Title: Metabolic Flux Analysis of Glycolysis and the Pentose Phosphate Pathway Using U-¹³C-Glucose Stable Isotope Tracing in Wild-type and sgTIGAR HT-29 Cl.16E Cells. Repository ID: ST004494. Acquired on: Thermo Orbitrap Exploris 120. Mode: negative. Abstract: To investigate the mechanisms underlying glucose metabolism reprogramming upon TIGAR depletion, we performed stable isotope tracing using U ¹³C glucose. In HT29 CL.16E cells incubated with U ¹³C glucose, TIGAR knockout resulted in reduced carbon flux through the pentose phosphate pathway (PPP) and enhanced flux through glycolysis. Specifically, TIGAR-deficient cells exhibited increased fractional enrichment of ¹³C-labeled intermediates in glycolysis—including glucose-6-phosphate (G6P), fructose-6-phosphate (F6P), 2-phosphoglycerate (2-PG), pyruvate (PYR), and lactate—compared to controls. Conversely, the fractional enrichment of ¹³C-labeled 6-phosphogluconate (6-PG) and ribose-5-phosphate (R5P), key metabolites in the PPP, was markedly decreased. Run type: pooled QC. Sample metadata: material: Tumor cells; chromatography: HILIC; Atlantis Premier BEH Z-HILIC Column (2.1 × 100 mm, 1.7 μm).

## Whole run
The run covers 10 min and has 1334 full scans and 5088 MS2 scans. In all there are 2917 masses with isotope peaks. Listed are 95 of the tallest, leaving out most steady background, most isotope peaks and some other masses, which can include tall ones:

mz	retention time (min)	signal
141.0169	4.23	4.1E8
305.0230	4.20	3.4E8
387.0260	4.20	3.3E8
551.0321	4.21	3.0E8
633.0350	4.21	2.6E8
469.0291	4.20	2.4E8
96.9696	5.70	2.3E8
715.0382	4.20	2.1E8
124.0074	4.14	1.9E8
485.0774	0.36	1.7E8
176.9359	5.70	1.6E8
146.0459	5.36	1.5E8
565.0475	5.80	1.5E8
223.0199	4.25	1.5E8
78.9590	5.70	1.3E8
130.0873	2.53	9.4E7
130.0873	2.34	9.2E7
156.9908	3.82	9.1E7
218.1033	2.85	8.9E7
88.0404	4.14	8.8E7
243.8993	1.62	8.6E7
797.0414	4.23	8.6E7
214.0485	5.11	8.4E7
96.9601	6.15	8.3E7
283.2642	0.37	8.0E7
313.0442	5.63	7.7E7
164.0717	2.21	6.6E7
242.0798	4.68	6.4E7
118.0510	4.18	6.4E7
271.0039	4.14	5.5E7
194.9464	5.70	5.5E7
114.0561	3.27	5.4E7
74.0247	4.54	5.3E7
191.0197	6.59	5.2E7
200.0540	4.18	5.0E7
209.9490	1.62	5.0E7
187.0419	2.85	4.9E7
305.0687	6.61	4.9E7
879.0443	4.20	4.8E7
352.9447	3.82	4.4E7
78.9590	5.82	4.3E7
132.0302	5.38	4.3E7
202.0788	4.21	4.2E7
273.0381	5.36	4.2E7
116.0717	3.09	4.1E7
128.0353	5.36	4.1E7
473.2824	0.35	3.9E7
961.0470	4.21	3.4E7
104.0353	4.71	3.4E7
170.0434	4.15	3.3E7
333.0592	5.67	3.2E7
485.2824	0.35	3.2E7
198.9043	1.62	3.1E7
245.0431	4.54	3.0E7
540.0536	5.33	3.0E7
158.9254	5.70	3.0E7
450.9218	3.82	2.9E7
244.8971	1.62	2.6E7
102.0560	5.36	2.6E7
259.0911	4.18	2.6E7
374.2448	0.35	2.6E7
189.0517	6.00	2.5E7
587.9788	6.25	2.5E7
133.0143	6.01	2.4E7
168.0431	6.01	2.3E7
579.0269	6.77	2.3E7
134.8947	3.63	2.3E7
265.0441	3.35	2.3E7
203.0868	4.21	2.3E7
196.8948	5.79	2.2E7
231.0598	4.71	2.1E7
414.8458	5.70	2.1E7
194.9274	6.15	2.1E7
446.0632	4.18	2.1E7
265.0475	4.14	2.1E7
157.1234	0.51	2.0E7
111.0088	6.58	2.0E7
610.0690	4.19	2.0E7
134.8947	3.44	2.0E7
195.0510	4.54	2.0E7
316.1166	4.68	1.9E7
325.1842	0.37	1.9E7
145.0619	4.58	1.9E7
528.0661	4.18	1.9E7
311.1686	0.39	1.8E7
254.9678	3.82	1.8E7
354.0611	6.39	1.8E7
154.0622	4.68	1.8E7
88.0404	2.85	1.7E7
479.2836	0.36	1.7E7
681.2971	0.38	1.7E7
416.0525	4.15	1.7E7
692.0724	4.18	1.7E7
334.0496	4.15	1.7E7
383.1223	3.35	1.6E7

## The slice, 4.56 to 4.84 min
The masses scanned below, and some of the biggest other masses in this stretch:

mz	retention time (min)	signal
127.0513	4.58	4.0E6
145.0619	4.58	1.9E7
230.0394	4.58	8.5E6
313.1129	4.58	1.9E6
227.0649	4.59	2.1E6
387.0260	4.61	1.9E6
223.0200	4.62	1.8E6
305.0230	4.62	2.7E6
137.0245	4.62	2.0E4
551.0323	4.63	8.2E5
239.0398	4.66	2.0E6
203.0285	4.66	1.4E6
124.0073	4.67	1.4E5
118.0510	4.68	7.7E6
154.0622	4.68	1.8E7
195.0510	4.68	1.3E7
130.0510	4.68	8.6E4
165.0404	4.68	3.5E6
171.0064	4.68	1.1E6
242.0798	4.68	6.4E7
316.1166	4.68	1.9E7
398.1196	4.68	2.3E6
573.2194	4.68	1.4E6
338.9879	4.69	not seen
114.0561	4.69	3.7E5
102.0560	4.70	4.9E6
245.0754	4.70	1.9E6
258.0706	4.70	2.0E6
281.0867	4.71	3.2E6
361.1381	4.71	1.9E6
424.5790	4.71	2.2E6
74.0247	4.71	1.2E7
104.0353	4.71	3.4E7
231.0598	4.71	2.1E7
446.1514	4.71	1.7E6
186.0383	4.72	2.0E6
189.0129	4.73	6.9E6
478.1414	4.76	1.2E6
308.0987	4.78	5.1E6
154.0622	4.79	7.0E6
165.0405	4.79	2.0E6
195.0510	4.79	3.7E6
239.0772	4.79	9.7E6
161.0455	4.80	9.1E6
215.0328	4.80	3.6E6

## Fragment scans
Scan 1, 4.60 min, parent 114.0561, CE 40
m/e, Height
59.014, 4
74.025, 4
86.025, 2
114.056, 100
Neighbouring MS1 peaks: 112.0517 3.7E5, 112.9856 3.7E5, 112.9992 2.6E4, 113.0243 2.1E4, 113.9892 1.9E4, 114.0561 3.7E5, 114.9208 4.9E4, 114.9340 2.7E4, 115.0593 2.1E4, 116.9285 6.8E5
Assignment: Composition C5H8NO2-; not identified further.
Peak assignments:
- 114.056 C5H8NO2- (precursor)
- 86.025 C3H4NO2- (loss of C2H4)
- 74.025 C2H4NO2- (loss of C3H4)
- 59.014 C2H3O2- (loss of C3H5N)

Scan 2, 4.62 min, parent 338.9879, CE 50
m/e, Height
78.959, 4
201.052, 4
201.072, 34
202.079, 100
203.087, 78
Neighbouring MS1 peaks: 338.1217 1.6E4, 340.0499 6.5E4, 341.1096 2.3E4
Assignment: Ion formula probably C6H13O12P2-. Some main peaks are unassigned, so the spectrum may be mixed.

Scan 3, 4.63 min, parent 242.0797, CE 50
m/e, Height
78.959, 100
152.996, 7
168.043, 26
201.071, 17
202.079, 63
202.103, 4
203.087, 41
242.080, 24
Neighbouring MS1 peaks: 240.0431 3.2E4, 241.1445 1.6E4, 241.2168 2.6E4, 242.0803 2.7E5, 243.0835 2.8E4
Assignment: Ion formula probably C7H17NO6P-.
Peak assignments:
- 242.080 C7H17NO6P- (precursor)
- 168.043 C4H11NO4P- (loss of C3H6O2)
- 152.996 C3H6O5P- (loss of C4H11NO)
- 78.959 O3P- (loss of C7H17NO3)

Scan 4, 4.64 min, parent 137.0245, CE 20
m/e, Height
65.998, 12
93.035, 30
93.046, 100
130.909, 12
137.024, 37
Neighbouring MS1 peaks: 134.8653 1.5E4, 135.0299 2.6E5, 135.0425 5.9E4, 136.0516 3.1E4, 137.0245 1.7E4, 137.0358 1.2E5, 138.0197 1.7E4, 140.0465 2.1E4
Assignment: C7H5O3-; most likely C7H6O3 as [M-H]-. No structure assigned. The spectrum may be mixed.

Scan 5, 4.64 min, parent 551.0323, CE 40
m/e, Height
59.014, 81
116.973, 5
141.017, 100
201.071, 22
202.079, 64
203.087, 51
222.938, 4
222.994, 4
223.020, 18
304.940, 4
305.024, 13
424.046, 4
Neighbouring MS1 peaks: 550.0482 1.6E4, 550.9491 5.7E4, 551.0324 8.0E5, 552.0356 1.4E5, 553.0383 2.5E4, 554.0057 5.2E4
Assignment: Probably not a sample metabolite as such: salt cluster ion, C14H21O14Na6-. This scan alone may not settle the call.

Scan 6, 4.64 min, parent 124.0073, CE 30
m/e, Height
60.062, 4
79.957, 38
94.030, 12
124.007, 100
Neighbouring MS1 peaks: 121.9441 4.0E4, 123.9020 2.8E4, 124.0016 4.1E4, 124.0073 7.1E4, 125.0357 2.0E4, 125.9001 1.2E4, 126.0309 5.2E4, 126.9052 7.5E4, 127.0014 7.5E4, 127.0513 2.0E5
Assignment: C2H6NO3S-; most likely C2H7NO3S as [M-H]-. No structure assigned.
Candidates for C2H7NO3S [M-H]-, with the chance of each:
- Taurine, NCCS(=O)(=O)O 0.48
- dimethylsulfamic acid, CN(C)S(=O)(=O)O 0.04
- none of these 0.48

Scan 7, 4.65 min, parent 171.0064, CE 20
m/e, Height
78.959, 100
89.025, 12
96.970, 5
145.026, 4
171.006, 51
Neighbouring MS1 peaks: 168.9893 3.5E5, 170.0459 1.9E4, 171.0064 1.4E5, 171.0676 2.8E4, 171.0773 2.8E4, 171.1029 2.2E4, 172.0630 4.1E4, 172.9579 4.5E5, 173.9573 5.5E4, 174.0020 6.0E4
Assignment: C3H8O6P-; most likely C3H9O6P as [M-H]-. No structure assigned. This scan alone may not settle the call.
Candidates for C3H9O6P [M-H]-, with the chance of each:
- Glycerol 3-phosphate, O=P(O)(O)OCC(O)CO 0.22
- Glycerol 2-phosphate, O=P(O)(O)OC(CO)CO 0.10
- 1,1-dihydroxypropan-2-yl dihydrogen phosphate, CC(OP(=O)(O)O)C(O)O 0.08
- none of these 0.60
Peak assignments:
- 171.006 C3H8O6P- (precursor)
- 96.970 H2O4P- (loss of C3H6O2)
- 89.025 C3H5O3- (loss of H3O3P)
- 78.959 O3P- (loss of C3H8O3)

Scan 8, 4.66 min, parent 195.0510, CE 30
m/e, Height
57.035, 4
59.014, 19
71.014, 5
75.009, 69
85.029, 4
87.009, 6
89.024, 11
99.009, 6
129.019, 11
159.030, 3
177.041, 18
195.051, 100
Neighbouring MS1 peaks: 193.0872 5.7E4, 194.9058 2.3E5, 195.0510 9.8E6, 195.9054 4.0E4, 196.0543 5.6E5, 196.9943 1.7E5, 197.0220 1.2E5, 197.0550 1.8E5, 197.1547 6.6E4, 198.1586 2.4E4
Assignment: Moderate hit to Gluconic acid, O=C(O)C(O)C(O)C(O)C(O)CO; C6H12O7 as [M-H]-. The formula is firmer than the structure. Compound class: Organic oxygen compounds / Organooxygen compounds.
Peak assignments:
- 195.051 C6H11O7- (precursor)
- 177.041 C6H9O6- (loss of H2O)
- 159.030 C6H7O5- (loss of 2 H2O)
- 129.019 C5H5O4-
- 99.009 C4H3O3-
- 89.024 C3H5O3- (loss of C3H6O4)
- 87.009 C3H3O3- (loss of C3H8O4)
- 85.029 C4H5O2- (loss of C2H6O5)
- 75.009 C2H3O3- (loss of C4H8O4)
- 71.014 C3H3O2- (loss of C3H8O5)
- 59.014 C2H3O2- (loss of C4H8O5)
- 57.035 C3H5O- (loss of C3H6O6)

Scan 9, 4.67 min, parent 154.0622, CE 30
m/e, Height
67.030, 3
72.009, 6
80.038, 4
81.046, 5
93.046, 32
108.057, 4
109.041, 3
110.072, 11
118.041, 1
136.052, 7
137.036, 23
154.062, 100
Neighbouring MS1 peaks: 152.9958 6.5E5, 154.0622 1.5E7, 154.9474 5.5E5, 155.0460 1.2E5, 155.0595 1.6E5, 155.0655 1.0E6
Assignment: Neutral formula C6H9N3O2 ([M-H]-); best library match histidine, SMILES NC(Cc1c[nH]cn1)C(=O)O. (Organic acids and derivatives > Carboxylic acids and derivatives).
Peak assignments:
- 154.062 C6H8N3O2- (precursor)
- 137.036 C6H5N2O2- (loss of NH3)
- 136.052 C6H6N3O- (loss of H2O)
- 118.041 C6H4N3- (loss of 2 H2O)
- 110.072 C5H8N3- (loss of CO2)
- 109.041 C5H5N2O- (loss of CH3NO)
- 108.057 C5H6N3- (loss of CH2O2)
- 93.046 C5H5N2- (loss of CH3NO2)
- 81.046 C4H5N2- from *Cc1c[nH]cn1
- 80.038 C4H4N2-•
- 72.009 C2H2NO2- (loss of C4H6N2)
- 67.030 C3H3N2- (loss of C3H5NO2)

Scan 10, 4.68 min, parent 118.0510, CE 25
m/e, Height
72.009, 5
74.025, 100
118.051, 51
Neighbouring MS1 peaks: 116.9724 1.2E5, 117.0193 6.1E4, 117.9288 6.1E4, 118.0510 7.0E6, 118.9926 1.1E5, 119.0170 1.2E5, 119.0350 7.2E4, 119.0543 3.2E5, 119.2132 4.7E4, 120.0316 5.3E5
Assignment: Likely threonine, CC(O)C(N)C(=O)O (C4H9NO3, [M-H]-). Class: Carboxylic acids and derivatives.
Candidates for C4H9NO3 [M-H]-, with the chance of each:
- threonine, CC(O)C(N)C(=O)O 0.80
- 1-amino-1,3-dihydroxybutan-2-one, CC(O)C(=O)C(N)O 0.04
- none of these 0.16
Peak assignments:
- 118.051 C4H8NO3- (precursor)
- 74.025 C2H4NO2- glycinate
- 72.009 C2H2NO2- (loss of C2H6O)

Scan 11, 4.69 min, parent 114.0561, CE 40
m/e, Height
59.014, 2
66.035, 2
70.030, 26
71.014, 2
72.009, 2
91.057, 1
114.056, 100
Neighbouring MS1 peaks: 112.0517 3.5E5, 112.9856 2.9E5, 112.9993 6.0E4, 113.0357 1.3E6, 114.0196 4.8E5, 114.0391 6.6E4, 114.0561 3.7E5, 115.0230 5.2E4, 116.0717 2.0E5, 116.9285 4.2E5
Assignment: Composition C5H8NO2-; not identified further.
Peak assignments:
- 114.056 C5H8NO2- (precursor)
- 72.009 C2H2NO2- (loss of C3H6)
- 71.014 C3H3O2- (loss of C2H5N)
- 70.030 C3H4NO- (loss of C2H4O)
- 66.035 C4H4N- (loss of CH4O2)
- 59.014 C2H3O2- (loss of C3H5N)

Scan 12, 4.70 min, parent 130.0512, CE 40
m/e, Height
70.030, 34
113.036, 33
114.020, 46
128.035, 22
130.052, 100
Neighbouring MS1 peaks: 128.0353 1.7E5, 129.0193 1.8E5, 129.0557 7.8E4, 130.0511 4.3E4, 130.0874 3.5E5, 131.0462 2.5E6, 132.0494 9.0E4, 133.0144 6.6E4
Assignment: Composition C5H8NO3-; not identified further.
Peak assignments:
- 130.052 C5H8NO3- (precursor)
- 114.020 C4H4NO3- (loss of CH4)
- 70.030 C3H4NO- (loss of C2H4O2)

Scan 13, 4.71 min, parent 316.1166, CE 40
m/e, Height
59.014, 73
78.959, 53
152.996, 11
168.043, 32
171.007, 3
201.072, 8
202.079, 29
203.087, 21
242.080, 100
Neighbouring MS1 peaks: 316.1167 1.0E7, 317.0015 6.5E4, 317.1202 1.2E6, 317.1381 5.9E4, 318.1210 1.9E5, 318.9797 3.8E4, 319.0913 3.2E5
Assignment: Composition C10H23NO8P-; not identified further. Class: Glycerophospholipids.
Peak assignments:
- 242.080 C7H17NO6P- (loss of C3H6O2)
- 168.043 C4H11NO4P- (loss of C6H12O4)
- 152.996 C3H6O5P- (loss of C7H17NO3)
- 78.959 O3P-
- 59.014 C2H3O2-

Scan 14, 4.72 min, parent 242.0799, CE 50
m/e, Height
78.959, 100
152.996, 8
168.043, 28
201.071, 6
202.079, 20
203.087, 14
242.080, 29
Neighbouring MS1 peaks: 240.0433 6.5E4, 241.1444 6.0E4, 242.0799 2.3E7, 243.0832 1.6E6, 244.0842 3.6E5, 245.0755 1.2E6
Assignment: Composition C7H17NO6P-; not identified further.
Peak assignments:
- 242.080 C7H17NO6P- (precursor)
- 168.043 C4H11NO4P- (loss of C3H6O2)
- 152.996 C3H6O5P- (loss of C4H11NO)
- 78.959 O3P- (loss of C7H17NO3)

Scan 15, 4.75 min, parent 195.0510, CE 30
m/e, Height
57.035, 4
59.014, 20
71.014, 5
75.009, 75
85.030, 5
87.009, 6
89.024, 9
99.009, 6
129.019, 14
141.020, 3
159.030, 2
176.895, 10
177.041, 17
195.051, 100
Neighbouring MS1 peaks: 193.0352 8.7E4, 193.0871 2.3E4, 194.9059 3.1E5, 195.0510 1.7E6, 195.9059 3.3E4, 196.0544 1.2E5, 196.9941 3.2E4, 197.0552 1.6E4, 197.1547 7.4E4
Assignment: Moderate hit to Gluconic acid, O=C(O)C(O)C(O)C(O)C(O)CO; C6H12O7 as [M-H]-. The formula is firmer than the structure. (Organic oxygen compounds > Organooxygen compounds).
Peak assignments:
- 195.051 C6H11O7- (precursor)
- 177.041 C6H9O6- (loss of H2O)
- 159.030 C6H7O5- (loss of 2 H2O)
- 141.020 C6H5O4- (loss of 3 H2O)
- 129.019 C5H5O4-
- 99.009 C4H3O3-
- 89.024 C3H5O3- (loss of C3H6O4)
- 87.009 C3H3O3- (loss of C3H8O4)
- 85.030 C4H5O2- (loss of C2H6O5)
- 75.009 C2H3O3- (loss of C4H8O4)
- 71.014 C3H3O2- (loss of C3H8O5)
- 59.014 C2H3O2- (loss of C4H8O5)
- 57.035 C3H5O- (loss of C3H6O6)

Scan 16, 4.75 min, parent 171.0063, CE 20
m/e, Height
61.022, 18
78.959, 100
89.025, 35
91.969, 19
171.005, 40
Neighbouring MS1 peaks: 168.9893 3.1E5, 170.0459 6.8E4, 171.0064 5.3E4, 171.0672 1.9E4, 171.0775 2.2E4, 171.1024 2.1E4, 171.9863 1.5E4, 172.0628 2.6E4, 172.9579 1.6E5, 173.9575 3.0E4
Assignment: C3H8O6P-; most likely C3H9O6P as [M-H]-. No structure assigned.
Candidates for C3H9O6P [M-H]-, with the chance of each:
- Glycerol 3-phosphate, O=P(O)(O)OCC(O)CO 0.30
- Glycerol 2-phosphate, O=P(O)(O)OC(CO)CO 0.06
- none of these 0.64
Peak assignments:
- 171.005 C3H8O6P- (precursor)
- 89.025 C3H5O3- (loss of H3O3P)
- 78.959 O3P- (loss of C3H8O3)

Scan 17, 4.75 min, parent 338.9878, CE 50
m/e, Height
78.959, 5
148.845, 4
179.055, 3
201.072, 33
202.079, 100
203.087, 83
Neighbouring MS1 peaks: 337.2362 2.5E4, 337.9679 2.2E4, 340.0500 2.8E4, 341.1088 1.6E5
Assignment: Ion formula probably C6H13O12P2-. Some main peaks are unassigned, so the spectrum may be mixed.

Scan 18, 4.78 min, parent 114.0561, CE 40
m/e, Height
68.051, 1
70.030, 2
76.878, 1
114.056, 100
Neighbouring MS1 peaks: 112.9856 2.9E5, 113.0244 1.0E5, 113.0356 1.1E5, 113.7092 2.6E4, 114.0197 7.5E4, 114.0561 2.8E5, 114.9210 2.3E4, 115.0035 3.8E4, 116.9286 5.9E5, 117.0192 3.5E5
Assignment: Composition C5H8NO2-; not identified further.
Peak assignments:
- 114.056 C5H8NO2- (precursor)
- 70.030 C3H4NO- (loss of C2H4O)
- 68.051 C4H6N- (loss of CH2O2)

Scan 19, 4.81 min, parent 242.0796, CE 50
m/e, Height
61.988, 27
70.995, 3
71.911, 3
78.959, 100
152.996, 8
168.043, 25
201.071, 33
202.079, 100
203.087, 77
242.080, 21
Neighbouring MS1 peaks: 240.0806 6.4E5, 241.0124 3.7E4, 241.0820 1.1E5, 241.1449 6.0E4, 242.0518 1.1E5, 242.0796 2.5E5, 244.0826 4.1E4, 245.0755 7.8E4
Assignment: Ion formula probably C7H17NO6P-. Some main peaks are unassigned, so the spectrum may be mixed.

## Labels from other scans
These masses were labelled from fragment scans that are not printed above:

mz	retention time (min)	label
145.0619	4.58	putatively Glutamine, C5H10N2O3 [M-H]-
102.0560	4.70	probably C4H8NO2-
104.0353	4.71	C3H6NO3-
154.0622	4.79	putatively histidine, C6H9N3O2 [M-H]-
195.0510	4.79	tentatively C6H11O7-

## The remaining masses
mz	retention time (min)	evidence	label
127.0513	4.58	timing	probably [M-H-H2O]- of the molecule that gives 145.0619 (putatively Glutamine)
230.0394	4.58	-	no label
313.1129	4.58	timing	probably [2M+Na-2H]- of the molecule that gives 145.0619 (putatively Glutamine)
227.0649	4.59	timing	probably [M-H+CH3COONa]- of the molecule that gives 145.0619 (putatively Glutamine)
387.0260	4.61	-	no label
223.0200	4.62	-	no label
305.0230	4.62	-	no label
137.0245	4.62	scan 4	probably C7H6O3 [M-H]- (the spectrum may be mixed)
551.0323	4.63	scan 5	probably a salt cluster ion
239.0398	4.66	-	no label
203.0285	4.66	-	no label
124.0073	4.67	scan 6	probably C2H7NO3S [M-H]-
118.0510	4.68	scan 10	likely threonine, C4H9NO3 [M-H]-
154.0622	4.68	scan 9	putatively histidine, C6H9N3O2 [M-H]-
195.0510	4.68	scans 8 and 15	tentatively Gluconic acid or an isomer, C6H12O7 [M-H]-
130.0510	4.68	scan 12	C5H8NO3-
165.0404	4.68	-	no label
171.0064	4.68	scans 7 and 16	probably C3H9O6P [M-H]-
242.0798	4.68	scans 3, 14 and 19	tentatively C7H17NO6P-
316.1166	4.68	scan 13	C10H23NO8P-
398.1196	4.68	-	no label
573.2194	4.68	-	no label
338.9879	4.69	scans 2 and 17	tentatively C6H13O12P2- (the spectrum may be mixed) (not in the survey scan, so doubtful)
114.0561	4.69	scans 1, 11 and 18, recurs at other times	C5H8NO2- (perhaps background, or a peak's tail)
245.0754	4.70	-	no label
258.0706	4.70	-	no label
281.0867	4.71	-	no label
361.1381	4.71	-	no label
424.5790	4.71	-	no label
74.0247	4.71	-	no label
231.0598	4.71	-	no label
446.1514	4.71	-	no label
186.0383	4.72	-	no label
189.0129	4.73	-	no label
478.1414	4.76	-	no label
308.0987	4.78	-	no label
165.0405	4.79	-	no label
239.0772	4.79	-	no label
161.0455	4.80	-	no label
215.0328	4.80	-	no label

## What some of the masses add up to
- At 4.58 min, 4 masses probably come from one molecule, putatively Glutamine (C5H10N2O3): 145.0619 [M-H]-, 227.0649 [M-H+CH3COONa]-, 127.0513 [M-H-H2O]- and 313.1129 [2M+Na-2H]-.